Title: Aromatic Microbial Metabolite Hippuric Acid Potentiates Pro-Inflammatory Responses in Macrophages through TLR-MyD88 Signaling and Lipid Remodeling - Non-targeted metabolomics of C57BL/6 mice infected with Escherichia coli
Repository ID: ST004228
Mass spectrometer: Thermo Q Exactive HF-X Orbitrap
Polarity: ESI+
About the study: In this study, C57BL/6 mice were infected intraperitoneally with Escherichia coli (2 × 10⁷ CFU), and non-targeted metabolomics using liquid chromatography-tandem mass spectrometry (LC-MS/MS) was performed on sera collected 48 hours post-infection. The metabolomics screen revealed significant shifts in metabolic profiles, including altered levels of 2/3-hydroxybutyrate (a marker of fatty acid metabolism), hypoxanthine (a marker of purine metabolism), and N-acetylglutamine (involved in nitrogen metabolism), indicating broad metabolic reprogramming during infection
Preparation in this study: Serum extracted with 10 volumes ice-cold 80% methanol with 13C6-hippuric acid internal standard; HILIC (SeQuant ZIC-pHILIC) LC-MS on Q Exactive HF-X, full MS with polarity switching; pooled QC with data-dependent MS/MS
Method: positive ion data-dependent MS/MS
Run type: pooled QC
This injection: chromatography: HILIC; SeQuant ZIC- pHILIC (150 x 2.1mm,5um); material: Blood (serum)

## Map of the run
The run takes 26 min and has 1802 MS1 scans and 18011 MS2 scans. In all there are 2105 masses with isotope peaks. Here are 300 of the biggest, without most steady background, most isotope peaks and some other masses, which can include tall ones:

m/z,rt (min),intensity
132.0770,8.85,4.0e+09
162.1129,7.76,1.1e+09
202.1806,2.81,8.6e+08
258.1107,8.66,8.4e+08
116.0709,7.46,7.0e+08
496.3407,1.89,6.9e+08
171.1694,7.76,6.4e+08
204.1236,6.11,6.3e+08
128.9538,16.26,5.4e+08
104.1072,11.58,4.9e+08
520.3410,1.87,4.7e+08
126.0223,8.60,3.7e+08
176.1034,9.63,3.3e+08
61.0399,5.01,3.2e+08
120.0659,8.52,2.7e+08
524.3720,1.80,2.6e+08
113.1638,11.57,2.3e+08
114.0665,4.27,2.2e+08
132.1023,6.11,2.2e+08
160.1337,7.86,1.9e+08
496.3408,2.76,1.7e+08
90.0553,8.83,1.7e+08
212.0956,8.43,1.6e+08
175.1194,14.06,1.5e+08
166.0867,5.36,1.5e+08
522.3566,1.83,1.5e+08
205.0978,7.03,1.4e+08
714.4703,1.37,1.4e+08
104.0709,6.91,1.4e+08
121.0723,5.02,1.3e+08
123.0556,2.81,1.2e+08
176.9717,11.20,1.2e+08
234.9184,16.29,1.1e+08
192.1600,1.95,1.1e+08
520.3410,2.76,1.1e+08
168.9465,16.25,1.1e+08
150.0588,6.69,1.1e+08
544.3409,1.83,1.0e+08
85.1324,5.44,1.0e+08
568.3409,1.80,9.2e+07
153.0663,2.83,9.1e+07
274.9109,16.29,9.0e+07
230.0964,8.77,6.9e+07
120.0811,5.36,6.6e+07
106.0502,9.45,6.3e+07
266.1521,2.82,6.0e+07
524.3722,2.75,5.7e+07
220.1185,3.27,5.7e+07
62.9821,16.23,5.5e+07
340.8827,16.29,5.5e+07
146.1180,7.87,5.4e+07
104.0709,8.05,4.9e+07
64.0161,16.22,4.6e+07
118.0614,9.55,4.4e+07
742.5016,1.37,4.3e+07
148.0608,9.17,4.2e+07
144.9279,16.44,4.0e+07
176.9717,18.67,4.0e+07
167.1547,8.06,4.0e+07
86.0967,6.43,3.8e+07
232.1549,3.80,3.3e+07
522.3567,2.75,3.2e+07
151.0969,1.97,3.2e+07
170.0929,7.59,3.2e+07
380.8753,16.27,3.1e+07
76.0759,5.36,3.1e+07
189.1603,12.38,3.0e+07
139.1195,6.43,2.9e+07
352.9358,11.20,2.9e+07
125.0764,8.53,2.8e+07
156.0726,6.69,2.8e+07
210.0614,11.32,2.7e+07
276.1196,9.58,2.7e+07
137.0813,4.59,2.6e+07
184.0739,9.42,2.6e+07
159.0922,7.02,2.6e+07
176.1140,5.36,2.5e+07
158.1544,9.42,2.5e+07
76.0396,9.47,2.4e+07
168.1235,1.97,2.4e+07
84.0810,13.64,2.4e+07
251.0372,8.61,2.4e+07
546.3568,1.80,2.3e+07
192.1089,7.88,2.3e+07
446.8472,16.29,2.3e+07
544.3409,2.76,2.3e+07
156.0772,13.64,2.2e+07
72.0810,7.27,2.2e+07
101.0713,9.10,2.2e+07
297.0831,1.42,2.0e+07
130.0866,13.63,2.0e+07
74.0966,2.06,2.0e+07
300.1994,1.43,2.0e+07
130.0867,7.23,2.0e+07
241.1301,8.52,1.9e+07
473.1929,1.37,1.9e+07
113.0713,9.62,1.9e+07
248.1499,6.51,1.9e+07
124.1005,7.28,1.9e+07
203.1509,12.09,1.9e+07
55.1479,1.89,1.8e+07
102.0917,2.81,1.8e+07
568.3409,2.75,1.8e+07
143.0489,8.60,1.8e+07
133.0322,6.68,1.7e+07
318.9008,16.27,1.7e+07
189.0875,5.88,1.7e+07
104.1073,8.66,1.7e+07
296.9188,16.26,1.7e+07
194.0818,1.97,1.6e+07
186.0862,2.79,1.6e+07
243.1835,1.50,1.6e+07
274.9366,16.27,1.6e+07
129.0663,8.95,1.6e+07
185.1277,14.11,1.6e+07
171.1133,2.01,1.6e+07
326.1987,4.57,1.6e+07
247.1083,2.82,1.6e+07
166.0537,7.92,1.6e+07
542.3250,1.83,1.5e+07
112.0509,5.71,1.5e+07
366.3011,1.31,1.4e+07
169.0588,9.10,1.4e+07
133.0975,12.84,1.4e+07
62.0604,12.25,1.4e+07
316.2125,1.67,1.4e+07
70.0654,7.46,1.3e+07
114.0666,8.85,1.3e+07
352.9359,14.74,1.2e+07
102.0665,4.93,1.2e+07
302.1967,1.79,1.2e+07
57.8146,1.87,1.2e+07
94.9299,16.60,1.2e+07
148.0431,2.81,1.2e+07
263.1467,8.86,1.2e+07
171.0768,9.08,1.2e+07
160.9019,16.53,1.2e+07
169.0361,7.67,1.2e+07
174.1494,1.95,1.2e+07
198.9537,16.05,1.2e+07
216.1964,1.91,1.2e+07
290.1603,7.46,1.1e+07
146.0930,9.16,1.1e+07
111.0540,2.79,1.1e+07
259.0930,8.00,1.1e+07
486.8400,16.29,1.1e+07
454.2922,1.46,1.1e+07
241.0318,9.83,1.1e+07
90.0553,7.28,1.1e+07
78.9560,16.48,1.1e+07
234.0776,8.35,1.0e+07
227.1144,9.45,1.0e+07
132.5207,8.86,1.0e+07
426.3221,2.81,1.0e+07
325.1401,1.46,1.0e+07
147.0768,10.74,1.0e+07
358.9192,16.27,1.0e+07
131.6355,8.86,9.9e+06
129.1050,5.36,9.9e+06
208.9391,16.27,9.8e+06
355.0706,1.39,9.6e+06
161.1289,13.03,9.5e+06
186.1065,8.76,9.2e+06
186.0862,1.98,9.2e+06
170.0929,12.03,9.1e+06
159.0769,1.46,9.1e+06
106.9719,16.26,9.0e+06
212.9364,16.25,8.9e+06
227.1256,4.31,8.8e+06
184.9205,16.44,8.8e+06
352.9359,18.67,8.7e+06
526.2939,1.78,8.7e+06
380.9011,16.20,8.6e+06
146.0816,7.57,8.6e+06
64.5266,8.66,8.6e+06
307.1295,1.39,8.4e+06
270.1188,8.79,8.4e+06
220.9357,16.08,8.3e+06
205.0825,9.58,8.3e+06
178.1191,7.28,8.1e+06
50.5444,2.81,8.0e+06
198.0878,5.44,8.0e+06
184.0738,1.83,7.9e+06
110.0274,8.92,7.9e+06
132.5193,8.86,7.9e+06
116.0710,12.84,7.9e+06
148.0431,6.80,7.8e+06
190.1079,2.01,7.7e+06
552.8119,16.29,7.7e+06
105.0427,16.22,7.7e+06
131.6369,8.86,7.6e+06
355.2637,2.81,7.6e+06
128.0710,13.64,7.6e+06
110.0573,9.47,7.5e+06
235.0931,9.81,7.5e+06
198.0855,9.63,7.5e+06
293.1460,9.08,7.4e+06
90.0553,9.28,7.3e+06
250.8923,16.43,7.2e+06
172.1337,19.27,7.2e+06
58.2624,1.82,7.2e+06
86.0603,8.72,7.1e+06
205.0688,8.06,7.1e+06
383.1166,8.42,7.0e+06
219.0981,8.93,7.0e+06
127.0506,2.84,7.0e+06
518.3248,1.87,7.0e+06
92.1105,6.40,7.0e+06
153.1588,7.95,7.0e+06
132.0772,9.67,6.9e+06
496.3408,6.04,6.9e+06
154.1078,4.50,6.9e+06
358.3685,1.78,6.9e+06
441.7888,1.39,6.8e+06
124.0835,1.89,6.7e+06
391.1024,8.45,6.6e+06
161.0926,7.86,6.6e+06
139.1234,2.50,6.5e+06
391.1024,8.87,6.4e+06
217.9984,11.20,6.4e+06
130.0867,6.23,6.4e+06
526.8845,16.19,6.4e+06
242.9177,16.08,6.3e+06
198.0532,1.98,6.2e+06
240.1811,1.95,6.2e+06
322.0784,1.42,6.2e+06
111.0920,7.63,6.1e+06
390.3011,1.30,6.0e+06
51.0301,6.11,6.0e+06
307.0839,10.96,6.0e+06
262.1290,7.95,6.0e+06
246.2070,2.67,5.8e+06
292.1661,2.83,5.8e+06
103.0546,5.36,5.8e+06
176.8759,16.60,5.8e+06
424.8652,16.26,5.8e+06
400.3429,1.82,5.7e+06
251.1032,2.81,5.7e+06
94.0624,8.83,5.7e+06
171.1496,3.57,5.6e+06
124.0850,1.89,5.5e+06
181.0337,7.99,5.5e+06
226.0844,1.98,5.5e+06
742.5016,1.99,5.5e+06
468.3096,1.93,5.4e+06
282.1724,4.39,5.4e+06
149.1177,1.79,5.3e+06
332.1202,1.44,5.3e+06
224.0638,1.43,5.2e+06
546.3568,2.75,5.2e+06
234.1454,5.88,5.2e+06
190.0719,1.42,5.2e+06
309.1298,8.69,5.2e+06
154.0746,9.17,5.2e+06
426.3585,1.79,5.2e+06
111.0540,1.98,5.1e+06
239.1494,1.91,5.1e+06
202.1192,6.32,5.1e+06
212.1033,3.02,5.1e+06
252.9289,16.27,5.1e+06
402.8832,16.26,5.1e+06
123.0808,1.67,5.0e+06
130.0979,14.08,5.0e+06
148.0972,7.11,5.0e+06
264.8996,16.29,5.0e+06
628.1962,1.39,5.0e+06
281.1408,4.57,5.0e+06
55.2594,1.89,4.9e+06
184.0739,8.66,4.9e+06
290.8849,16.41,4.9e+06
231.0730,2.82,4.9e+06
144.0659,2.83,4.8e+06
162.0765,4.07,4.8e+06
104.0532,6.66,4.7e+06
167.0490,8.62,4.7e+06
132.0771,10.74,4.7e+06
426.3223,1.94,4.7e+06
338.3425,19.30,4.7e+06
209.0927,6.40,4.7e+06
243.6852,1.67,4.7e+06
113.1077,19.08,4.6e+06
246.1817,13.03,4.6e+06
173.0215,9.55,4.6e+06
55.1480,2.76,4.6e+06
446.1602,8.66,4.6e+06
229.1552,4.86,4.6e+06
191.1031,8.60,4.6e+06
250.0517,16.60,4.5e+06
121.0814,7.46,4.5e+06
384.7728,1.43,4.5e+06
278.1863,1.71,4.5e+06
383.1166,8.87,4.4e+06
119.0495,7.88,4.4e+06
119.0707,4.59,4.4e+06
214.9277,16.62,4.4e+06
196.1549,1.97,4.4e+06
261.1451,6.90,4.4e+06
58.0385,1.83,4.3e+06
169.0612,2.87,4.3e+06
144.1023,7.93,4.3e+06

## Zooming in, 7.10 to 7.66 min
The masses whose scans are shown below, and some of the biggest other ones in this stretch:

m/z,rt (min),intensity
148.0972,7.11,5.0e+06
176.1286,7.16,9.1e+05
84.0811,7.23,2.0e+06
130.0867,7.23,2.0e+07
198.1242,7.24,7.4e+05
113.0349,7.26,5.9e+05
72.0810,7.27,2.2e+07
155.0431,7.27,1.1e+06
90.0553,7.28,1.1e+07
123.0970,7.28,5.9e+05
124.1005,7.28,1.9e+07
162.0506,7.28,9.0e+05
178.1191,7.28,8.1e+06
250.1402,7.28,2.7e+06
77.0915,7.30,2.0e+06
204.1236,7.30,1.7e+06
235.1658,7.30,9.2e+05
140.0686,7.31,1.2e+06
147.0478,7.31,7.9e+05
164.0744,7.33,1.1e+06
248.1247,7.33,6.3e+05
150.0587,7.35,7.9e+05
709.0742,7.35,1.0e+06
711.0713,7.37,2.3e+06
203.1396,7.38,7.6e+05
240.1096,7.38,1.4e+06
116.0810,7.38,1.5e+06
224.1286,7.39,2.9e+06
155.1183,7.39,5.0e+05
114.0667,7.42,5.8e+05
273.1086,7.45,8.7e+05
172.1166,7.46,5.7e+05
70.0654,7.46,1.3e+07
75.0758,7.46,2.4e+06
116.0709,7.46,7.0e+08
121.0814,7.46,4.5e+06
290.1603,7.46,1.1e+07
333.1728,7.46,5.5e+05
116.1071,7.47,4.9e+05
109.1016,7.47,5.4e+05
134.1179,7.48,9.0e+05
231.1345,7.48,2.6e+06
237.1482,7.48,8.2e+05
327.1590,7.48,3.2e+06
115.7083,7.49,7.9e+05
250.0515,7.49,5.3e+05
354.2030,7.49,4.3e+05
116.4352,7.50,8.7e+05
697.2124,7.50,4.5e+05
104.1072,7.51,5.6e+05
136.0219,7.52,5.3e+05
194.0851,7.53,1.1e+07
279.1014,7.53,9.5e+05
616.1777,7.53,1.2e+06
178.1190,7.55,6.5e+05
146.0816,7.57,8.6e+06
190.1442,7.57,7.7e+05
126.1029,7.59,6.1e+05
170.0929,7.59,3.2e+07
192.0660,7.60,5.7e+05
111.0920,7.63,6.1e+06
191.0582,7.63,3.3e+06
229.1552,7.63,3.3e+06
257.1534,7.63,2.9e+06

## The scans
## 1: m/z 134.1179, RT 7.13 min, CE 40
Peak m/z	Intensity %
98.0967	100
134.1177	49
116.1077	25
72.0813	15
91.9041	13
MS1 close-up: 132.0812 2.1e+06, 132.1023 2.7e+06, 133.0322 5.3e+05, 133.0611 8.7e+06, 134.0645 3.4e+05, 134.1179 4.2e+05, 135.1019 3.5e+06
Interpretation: Ion C6H16NO2+, likely [M+H]+ of C6H15NO2; structure open.
Peak assignments: 72.0813 C4H10N+ (C2H6O2 lost); 98.0967 C6H12N+ (2 H2O lost); 116.1077 C6H14NO+ (H2O lost); 134.1177 precursor
Ranked candidates for C6H15NO2 [M+H]+: Diisopropanolamine, CC(O)CNCC(C)O: 30%; something else: 70%

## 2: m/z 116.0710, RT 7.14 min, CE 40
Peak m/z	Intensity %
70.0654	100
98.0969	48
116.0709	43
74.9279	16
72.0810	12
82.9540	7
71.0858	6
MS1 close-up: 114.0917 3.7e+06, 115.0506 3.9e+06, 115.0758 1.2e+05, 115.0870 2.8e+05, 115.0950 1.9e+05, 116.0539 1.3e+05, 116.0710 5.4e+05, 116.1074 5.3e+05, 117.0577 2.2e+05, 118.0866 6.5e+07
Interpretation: Ion C5H10NO2+, likely [M+H]+ of C5H9NO2; structure open.
Peak assignments: 70.0654 C4H8N+ (CH2O2 lost); 72.0810 C4H10N+ (CO2 lost); 116.0709 precursor
Ranked candidates for C5H9NO2 [M+H]+: Proline, O=C(O)C1CCCN1: 35%; 2-iminopentanoic acid, CCCC(=N)C(=O)O: 7%; 2-imino-3-methylbutanoic acid, CC(C)C(=N)C(=O)O: 7%; something else: 51%

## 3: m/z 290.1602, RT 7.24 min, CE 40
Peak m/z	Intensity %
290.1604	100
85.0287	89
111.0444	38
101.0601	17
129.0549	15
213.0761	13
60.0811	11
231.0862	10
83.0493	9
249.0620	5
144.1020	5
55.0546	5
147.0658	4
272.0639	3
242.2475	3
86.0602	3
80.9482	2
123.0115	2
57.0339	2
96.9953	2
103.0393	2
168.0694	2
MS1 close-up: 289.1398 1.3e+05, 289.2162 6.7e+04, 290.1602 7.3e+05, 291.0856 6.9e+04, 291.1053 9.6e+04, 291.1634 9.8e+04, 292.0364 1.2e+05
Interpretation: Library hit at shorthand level: CAR 6:1;O2 | C13H23NO6 | [M+H]+.
Peak assignments: 55.0546 C4H7+; 57.0339 C3H5O+; 60.0811 C3H10N+; 83.0493 C5H7O+; 85.0287 C4H5O2+; 101.0601 C5H9O2+ (C8H15NO4 lost); 103.0393 C4H7O3+ (C9H17NO3 lost); 111.0444 C6H7O2+ (C7H17NO4 lost); 129.0549 C6H9O3+ (C7H15NO3 lost); 144.1020 C7H14NO2+ (C6H10O4 lost); 213.0761 C10H13O5+; 231.0862 C10H15O6+ (C3H9N lost); 290.1604 precursor

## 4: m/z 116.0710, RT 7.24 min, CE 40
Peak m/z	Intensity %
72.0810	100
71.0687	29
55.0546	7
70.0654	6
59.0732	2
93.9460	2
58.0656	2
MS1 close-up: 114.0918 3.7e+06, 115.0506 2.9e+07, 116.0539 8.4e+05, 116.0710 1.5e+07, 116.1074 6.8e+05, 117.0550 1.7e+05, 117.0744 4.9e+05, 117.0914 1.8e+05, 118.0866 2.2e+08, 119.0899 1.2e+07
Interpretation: Ion formula C5H10NO2+; adduct and structure open.
Peak assignments: 55.0546 C4H7+ (CH3NO2 lost); 70.0654 C4H8N+ (CH2O2 lost); 72.0810 C4H10N+ (CO2 lost)

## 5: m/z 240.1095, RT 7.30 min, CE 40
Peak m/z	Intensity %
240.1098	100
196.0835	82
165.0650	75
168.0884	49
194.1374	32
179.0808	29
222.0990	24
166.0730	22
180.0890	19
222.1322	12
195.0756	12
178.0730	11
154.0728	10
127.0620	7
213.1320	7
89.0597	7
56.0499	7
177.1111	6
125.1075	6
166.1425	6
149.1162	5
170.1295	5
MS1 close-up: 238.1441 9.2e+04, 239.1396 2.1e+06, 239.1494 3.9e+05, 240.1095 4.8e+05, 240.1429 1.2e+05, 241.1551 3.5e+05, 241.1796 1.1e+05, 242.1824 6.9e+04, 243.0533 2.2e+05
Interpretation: [M+H]+ of C9H13N5O3. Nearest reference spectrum Dihydrobiopterin, CC(O)C(O)C1=Nc2c(O)nc(=N)[nH]c2NC1; the fit is partial, so an isomer is as likely.
Peak assignments: 127.0620 C4H7N4O+ (C5H7NO2 lost); 154.0728 C5H8N5O+ (C4H6O2 lost); 165.0650 C6H7N5O+•; 166.0730 C6H8N5O+ (C3H6O2 lost); 168.0884 C6H10N5O+ (C3H4O2 lost); 178.0730 C7H8N5O+ (C2H6O2 lost); 179.0808 C7H9N5O+•; 180.0890 C7H10N5O+ (C2H4O2 lost); 195.0756 C7H9N5O2+•; 196.0835 C7H10N5O2+ (C2H4O lost); 222.0990 C9H12N5O2+ (H2O lost); 240.1098 precursor

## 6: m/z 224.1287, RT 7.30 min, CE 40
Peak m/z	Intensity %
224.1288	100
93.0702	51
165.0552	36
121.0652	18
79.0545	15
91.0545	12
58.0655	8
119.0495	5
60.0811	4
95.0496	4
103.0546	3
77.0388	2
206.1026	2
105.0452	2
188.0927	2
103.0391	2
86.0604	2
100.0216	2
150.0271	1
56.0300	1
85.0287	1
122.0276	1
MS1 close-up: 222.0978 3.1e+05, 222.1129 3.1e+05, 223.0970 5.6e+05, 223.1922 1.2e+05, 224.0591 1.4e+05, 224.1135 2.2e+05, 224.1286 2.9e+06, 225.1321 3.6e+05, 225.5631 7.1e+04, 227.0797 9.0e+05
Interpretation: Ion formula C12H18NO3+; adduct and structure open.
Peak assignments: 58.0655 C3H8N+ (C9H10O3 lost); 60.0811 C3H10N+ (C9H8O3 lost); 77.0388 C6H5+ (C6H13NO3 lost); 79.0545 C6H7+ (C6H11NO3 lost); 91.0545 C7H7+ (C5H11NO3 lost); 93.0702 C7H9+ (C5H9NO3 lost); 95.0496 C6H7O+ (C6H11NO2 lost); 103.0546 C8H7+ (C4H11NO3 lost); 119.0495 C8H7O+ (C4H11NO2 lost); 121.0652 C8H9O+ (C4H9NO2 lost); 165.0552 C9H9O3+ (C3H9N lost); 224.1288 precursor
Ranked candidates for C12H18NO3 [M]+: tyrosine betaine, C[N+](C)(C)C(Cc1ccc(O)cc1)C(=O)O: 10%; C[N+](C)(C)CC(OC(=O)O)c1ccccc1 (in silico): 5%; something else: 85%

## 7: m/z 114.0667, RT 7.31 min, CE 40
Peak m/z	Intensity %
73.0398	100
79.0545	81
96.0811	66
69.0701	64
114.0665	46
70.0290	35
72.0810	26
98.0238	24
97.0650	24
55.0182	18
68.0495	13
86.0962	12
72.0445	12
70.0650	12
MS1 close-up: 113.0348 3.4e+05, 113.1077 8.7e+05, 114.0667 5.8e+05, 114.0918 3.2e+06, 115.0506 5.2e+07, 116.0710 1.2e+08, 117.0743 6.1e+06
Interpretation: Small ions: 97.0650 C6H9O+, 73.0398 C2H5N2O+, 72.0445 C3H6NO+, 70.0650 C4H8N+, 70.0290 C3H4NO+, 69.0701 C5H9+, 68.0495 C4H6N+, 55.0182 C3H3O+. No formula scored well. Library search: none. The spectrum may be mixed.

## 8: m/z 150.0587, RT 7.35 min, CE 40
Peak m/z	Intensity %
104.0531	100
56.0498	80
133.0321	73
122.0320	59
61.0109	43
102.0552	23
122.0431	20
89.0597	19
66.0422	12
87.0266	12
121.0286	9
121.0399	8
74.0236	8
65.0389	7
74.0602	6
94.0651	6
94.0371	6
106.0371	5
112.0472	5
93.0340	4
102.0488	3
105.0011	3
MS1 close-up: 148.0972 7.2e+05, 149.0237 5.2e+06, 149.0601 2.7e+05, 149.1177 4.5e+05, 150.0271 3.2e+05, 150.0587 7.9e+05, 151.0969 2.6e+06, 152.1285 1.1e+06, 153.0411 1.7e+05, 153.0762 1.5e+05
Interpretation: Level 3: C5H11NO2S | [M+H]+ | Methionine or isomer | CSCCC(N)C(=O)O. Compound class: Organic acids and derivatives > Carboxylic acids and derivatives.
Peak assignments: 56.0498 C3H6N+ (C2H6O2S lost); 61.0109 C2H5S+ (C3H7NO2 lost); 74.0236 C2H4NO2+ (C3H8S lost); 74.0602 C3H8NO+ (C2H4OS lost); 87.0266 C4H7S+ (CH5NO2 lost); 102.0552 C4H8NO2+ (CH4S lost); 104.0531 C4H10NS+ (CH2O2 lost); 133.0321 C5H9O2S+ (NH3 lost)

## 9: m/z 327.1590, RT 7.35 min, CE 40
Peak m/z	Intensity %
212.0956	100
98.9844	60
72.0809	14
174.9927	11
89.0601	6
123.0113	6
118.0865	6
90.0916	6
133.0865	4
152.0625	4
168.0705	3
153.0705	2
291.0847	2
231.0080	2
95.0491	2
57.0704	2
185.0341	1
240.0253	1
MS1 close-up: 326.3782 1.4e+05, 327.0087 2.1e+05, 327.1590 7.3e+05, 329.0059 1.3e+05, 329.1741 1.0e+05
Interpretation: Small ions: 118.0865 C5H12NO2+, 90.0916 C4H12NO+, 89.0601 C4H9O2+, 72.0809 C4H10N+. No formula scored well. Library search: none.

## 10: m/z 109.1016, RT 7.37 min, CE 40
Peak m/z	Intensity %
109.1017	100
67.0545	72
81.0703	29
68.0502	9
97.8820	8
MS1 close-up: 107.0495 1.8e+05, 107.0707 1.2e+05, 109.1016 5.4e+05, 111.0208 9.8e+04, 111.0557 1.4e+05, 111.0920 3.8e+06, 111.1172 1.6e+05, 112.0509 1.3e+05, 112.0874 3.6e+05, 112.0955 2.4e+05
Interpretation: Ion formula C8H13+; adduct and structure open.
Peak assignments: 67.0545 C5H7+ (C3H6 lost); 81.0703 C6H9+ (C2H4 lost); 109.1017 precursor

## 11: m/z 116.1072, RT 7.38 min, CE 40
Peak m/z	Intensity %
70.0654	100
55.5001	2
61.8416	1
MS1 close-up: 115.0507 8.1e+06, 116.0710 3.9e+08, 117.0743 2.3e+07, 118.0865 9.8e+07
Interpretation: Ion formula C6H14NO+; adduct and structure open. A better scan would help confirm this. The spectrum may be mixed.
Peak assignments: 70.0654 C4H8N+ (C2H6O lost)

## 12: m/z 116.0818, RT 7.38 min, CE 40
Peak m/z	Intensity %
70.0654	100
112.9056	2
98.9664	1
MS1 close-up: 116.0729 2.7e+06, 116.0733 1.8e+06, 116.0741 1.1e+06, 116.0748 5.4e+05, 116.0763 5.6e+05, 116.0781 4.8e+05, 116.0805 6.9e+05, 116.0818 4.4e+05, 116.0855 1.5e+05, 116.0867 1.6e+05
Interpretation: Best ion formula, uncertain: C4H10N3O+. The spectrum may be mixed.

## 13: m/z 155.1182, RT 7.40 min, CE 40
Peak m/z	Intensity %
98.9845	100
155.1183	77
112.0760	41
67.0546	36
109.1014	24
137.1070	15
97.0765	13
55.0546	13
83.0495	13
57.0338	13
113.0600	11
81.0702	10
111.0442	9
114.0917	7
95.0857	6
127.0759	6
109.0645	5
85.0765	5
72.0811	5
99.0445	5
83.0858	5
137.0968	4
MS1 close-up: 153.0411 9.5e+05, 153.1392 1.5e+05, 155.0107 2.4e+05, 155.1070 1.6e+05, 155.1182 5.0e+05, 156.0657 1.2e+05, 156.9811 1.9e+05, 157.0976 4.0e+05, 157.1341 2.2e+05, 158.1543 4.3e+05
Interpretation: Best ion formula, uncertain: C8H15N2O+.
Peak assignments: 55.0546 C4H7+ (C4H8N2O lost); 57.0338 C3H5O+ (C5H10N2 lost); 67.0546 C5H7+ (C3H8N2O lost); 72.0811 C4H10N+ (C4H5NO lost); 81.0702 C6H9+ (C2H6N2O lost); 83.0495 C5H7O+ (C3H8N2 lost); 83.0858 C6H11+ (C2H4N2O lost); 85.0765 C4H9N2+ (C4H6O lost); 95.0857 C7H11+ (CH4N2O lost); 97.0765 C5H9N2+ (C3H6O lost); 109.0645 C7H9O+ (CH6N2 lost); 112.0760 C6H10NO+ (C2H5N lost); 114.0917 C6H12NO+ (C2H3N lost); 137.1070 C8H13N2+ (H2O lost); 155.1183 precursor

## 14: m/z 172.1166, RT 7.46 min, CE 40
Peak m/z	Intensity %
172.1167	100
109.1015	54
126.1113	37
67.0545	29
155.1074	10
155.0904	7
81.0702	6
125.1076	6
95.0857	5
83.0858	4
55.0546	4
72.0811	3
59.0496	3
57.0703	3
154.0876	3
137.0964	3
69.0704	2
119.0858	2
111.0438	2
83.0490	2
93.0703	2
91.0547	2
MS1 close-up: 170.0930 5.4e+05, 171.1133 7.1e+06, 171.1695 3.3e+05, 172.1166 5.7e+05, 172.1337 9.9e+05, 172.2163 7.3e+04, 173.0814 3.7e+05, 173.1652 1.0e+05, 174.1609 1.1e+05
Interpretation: Best ion formula, uncertain: C9H18NS+. The spectrum may be mixed.
Peak assignments: 55.0546 C4H7+ (C5H11NS lost); 57.0703 C4H9+ (C5H9NS lost); 67.0545 C5H7+ (C4H11NS lost); 69.0704 C5H9+ (C4H9NS lost); 72.0811 C4H10N+ (C5H8S lost); 81.0702 C6H9+ (C3H9NS lost); 83.0858 C6H11+ (C3H7NS lost); 95.0857 C7H11+ (C2H7NS lost); 109.1015 C8H13+ (CH5NS lost); 172.1167 precursor

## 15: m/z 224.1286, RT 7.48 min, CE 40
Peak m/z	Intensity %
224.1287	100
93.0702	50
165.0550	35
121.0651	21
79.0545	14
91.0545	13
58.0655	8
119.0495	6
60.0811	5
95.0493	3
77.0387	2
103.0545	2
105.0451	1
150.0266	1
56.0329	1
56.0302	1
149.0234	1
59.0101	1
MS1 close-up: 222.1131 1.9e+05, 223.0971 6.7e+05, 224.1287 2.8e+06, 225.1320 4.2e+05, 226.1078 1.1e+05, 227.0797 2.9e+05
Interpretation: Ion formula C12H18NO3+; adduct and structure open.
Peak assignments: 58.0655 C3H8N+ (C9H10O3 lost); 60.0811 C3H10N+ (C9H8O3 lost); 77.0387 C6H5+ (C6H13NO3 lost); 79.0545 C6H7+ (C6H11NO3 lost); 91.0545 C7H7+ (C5H11NO3 lost); 93.0702 C7H9+ (C5H9NO3 lost); 95.0493 C6H7O+ (C6H11NO2 lost); 119.0495 C8H7O+ (C4H11NO2 lost); 121.0651 C8H9O+ (C4H9NO2 lost); 165.0550 C9H9O3+ (C3H9N lost); 224.1287 precursor
Ranked candidates for C12H18NO3 [M]+: tyrosine betaine, C[N+](C)(C)C(Cc1ccc(O)cc1)C(=O)O: 10%; C[N+](C)(C)CC(OC(=O)O)c1ccccc1 (in silico): 5%; something else: 85%

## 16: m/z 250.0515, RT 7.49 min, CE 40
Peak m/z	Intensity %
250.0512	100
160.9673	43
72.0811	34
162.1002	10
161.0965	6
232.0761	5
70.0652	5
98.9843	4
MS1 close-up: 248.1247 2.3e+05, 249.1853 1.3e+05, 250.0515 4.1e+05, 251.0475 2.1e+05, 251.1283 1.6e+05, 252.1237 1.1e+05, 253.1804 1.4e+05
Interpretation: Ion formula C7H17KNO4S+; adduct and structure open. Another ion of the same compound would help confirm this.
Peak assignments: 70.0652 C4H8N+; 72.0811 C4H10N+ (C3H7KO4S lost); 98.9843 C2H4KO2+ (C5H13NO2S lost); 160.9673 C3H6KO3S+ (C4H11NO lost); 250.0512 precursor

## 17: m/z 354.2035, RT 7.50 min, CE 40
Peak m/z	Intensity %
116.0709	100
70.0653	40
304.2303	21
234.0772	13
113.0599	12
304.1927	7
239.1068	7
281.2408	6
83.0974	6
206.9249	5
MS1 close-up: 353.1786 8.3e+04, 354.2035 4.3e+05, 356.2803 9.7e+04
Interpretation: Best ion formula, uncertain: C17H28N3O5+.
Peak assignments: 70.0653 C4H8N+; 113.0599 C6H9O2+; 116.0709 C5H10NO2+; 239.1068 C16H15O2+

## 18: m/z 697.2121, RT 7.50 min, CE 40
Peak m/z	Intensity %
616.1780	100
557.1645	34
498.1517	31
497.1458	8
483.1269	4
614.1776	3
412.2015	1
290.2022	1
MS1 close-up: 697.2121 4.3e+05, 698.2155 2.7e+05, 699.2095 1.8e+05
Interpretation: Ranked ion formulas (unconfirmed): C33H38NaO15+ 0.59; C28H42O18P+ 0.38. If right, neutral C33H38O15, [M+Na]+. If C33H38NaO15+: assigned product ions: 557.1645 C26H30NaO12+, 497.1458 C26H25O10+, 483.1269 C23H24NaO10+. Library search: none.

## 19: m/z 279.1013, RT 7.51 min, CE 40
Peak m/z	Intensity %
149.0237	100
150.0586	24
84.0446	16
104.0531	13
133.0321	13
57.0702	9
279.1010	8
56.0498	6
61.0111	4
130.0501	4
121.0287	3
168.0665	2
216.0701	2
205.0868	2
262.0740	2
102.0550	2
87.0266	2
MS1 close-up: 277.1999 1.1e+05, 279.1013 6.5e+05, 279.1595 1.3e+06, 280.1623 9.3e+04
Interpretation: Likely gamma-Glutamylmethionine, CSCCC(NC(=O)CCC(N)C(=O)O)C(=O)O (C10H18N2O5S, [M+H]+). The spectrum may be mixed.
Peak assignments: 56.0498 C3H6N+; 57.0702 C4H9+; 84.0446 C4H6NO+ (C6H13NO4S lost); 104.0531 C4H10NS+ (C6H9NO5 lost); 133.0321 C5H9O2S+ from *C(CCSC)C(=O)O; 149.0237 C8H5O3+; 150.0586 C5H12NO2S+ from *NC(CCSC)C(=O)O; 279.1010 precursor
Ranked candidates for C10H18N2O5S [M+H]+: gamma-Glutamylmethionine, CSCCC(NC(=O)CCC(N)C(=O)O)C(=O)O: 71%; something else: 29%

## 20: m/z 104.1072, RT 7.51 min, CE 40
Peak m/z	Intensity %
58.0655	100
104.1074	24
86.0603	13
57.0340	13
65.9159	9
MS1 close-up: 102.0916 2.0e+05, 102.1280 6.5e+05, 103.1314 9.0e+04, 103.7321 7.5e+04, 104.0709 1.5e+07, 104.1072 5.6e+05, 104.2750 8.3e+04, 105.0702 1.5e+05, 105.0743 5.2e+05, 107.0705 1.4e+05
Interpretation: Ion formula C5H14NO+; adduct and structure open.
Peak assignments: 57.0340 C3H5O+; 58.0655 C3H8N+ (C2H6O lost); 104.1074 precursor

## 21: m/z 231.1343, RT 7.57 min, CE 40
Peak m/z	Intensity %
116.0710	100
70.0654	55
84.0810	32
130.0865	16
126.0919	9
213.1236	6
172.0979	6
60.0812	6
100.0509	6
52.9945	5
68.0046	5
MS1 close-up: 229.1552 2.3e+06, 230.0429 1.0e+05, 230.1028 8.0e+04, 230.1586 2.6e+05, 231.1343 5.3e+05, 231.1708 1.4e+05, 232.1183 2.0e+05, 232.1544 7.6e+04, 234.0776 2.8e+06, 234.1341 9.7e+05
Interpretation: This mass peaks at the same time as that of scan 2, and the two masses fit one molecule, C5H9NO2, as [M+H]+ there and [2M+H]+ here. That would make the ion C10H19N2O4+.
Peak assignments: 60.0812 C3H10N+ (C7H9NO4 lost); 70.0654 C4H8N+ (C6H11NO4 lost); 84.0810 C5H10N+ (C5H9NO4 lost); 116.0710 C5H10NO2+ (C5H9NO2 lost); 126.0919 C7H12NO+ (C3H7NO3 lost); 130.0865 C6H12NO2+ (C4H7NO2 lost); 172.0979 C8H14NO3+ (C2H5NO lost); 213.1236 C10H17N2O3+ (H2O lost)

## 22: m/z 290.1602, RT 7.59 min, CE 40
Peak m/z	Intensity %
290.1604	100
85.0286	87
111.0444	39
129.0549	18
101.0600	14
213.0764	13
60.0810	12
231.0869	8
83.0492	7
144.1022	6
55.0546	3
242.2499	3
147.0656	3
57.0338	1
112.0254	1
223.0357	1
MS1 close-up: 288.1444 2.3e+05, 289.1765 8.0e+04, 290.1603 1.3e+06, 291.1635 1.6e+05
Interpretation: Lipid CAR 6:1;O2 (C13H23NO6, [M+H]+), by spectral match.
Peak assignments: 55.0546 C4H7+; 57.0338 C3H5O+; 60.0810 C3H10N+; 83.0492 C5H7O+; 85.0286 C4H5O2+; 101.0600 C5H9O2+ (C8H15NO4 lost); 111.0444 C6H7O2+ (C7H17NO4 lost); 129.0549 C6H9O3+ (C7H15NO3 lost); 144.1022 C7H14NO2+ (C6H10O4 lost); 213.0764 C10H13O5+; 231.0869 C10H15O6+ (C3H9N lost); 290.1604 precursor

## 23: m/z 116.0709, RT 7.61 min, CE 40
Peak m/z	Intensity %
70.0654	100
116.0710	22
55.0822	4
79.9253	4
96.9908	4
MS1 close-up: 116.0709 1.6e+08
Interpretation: Ion formula C5H10NO2+; adduct and structure open. Class: Carboxylic acids and derivatives. May be an in-source fragment.
Peak assignments: 70.0654 C4H8N+ (CH2O2 lost); 116.0710 precursor

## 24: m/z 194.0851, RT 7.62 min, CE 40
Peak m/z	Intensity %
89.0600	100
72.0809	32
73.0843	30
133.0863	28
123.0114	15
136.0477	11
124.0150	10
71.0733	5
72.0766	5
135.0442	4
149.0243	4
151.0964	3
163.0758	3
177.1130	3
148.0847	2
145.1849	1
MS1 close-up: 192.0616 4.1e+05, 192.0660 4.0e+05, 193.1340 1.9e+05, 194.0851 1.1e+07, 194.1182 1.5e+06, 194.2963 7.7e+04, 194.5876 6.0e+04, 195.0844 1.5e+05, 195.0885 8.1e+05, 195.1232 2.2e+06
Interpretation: Best ion formula, uncertain: C7H16NO3S+.
Peak assignments: 72.0809 C4H10N+ (C3H6O3S lost); 89.0600 C4H9O2+ (C3H7NOS lost); 123.0114 C3H7O3S+ (C4H9N lost); 133.0863 C6H13O3+ (CH3NS lost)

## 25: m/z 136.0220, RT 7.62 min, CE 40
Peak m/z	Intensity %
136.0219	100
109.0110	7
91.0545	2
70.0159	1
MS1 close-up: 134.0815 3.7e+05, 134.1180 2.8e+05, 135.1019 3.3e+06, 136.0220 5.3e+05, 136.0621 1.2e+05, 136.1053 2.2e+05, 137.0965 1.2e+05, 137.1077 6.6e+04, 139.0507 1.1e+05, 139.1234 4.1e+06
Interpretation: Ion formula C7H6NS+; adduct and structure open.
Peak assignments: 109.0110 C6H5S+ (HCN lost); 136.0219 precursor

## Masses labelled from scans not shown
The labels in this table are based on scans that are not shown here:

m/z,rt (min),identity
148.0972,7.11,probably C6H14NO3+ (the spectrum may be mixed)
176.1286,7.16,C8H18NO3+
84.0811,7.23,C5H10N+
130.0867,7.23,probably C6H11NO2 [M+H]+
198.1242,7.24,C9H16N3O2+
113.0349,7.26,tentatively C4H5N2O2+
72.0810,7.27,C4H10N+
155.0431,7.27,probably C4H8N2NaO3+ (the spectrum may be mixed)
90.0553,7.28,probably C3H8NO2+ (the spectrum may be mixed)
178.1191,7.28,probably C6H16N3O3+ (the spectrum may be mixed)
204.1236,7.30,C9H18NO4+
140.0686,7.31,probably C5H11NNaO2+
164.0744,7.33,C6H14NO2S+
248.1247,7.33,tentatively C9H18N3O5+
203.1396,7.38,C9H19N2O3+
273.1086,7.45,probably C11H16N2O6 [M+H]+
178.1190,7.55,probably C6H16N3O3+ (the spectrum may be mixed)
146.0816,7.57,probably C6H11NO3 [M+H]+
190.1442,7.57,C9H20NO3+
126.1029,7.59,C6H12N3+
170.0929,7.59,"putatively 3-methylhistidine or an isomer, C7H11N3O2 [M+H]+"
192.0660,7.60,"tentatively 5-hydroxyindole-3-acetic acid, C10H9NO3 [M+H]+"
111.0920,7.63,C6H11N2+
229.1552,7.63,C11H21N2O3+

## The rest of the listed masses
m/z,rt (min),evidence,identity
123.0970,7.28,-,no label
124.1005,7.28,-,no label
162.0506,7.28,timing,probably [M+2Na-H]+ of the molecule that gives 140.0686 (C5H11NO2)
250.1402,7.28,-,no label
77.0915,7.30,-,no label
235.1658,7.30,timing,probably [2M+H]+ of the molecule that gives 140.0686 (C5H11NO2)
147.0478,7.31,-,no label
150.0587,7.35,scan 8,"tentatively Methionine or an isomer, C5H11NO2S [M+H]+"
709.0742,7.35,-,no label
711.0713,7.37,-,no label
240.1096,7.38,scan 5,"tentatively Dihydrobiopterin or an isomer, C9H13N5O3 [M+H]+"
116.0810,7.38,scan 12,tentatively C4H10N3O+ (the spectrum may be mixed)
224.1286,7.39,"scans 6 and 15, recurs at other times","C12H18NO3+ (perhaps background, or a peak's tail)"
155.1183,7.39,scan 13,tentatively C8H15N2O+
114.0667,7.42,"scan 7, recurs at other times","no label (perhaps background, or a peak's tail)"
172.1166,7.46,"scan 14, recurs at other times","tentatively C9H18NS+ (the spectrum may be mixed) (perhaps background, or a peak's tail)"
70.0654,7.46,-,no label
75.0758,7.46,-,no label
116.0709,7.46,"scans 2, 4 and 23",probably C5H9NO2 [M+H]+
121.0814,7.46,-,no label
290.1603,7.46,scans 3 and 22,"putatively CAR 6:1;O2, C13H23NO6 [M+H]+"
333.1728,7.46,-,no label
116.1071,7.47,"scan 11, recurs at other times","probably C6H14NO+ (the spectrum may be mixed) (perhaps background, or a peak's tail)"
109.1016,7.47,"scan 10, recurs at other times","C8H13+ (perhaps background, or a peak's tail)"
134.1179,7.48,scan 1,probably C6H15NO2 [M+H]+
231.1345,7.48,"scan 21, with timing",probably [2M+H]+ of the molecule that gives 116.0709 (C5H9NO2)
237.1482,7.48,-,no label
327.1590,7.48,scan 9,no label
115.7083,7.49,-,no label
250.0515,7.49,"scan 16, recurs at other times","probably C7H17KNO4S+ (perhaps background, or a peak's tail)"
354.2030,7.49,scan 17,tentatively C17H28N3O5+
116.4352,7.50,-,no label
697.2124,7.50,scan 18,no label
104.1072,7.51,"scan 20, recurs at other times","C5H14NO+ (perhaps background, or a peak's tail)"
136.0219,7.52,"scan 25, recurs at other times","C7H6NS+ (perhaps background, or a peak's tail)"
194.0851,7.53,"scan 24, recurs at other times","tentatively C7H16NO3S+ (perhaps background, or a peak's tail)"
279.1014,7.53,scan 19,"likely gamma-Glutamylmethionine, C10H18N2O5S [M+H]+ (the spectrum may be mixed)"
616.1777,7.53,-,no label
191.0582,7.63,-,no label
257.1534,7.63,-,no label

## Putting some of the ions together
- At 7.31 min, 3 masses probably come from one molecule, C5H11NO2: 140.0686 [M+Na]+, 162.0506 [M+2Na-H]+ and 235.1658 [2M+H]+.
- At 7.46 min, 2 masses probably come from one molecule, C5H9NO2: 116.0709 [M+H]+ and 231.1345 [2M+H]+.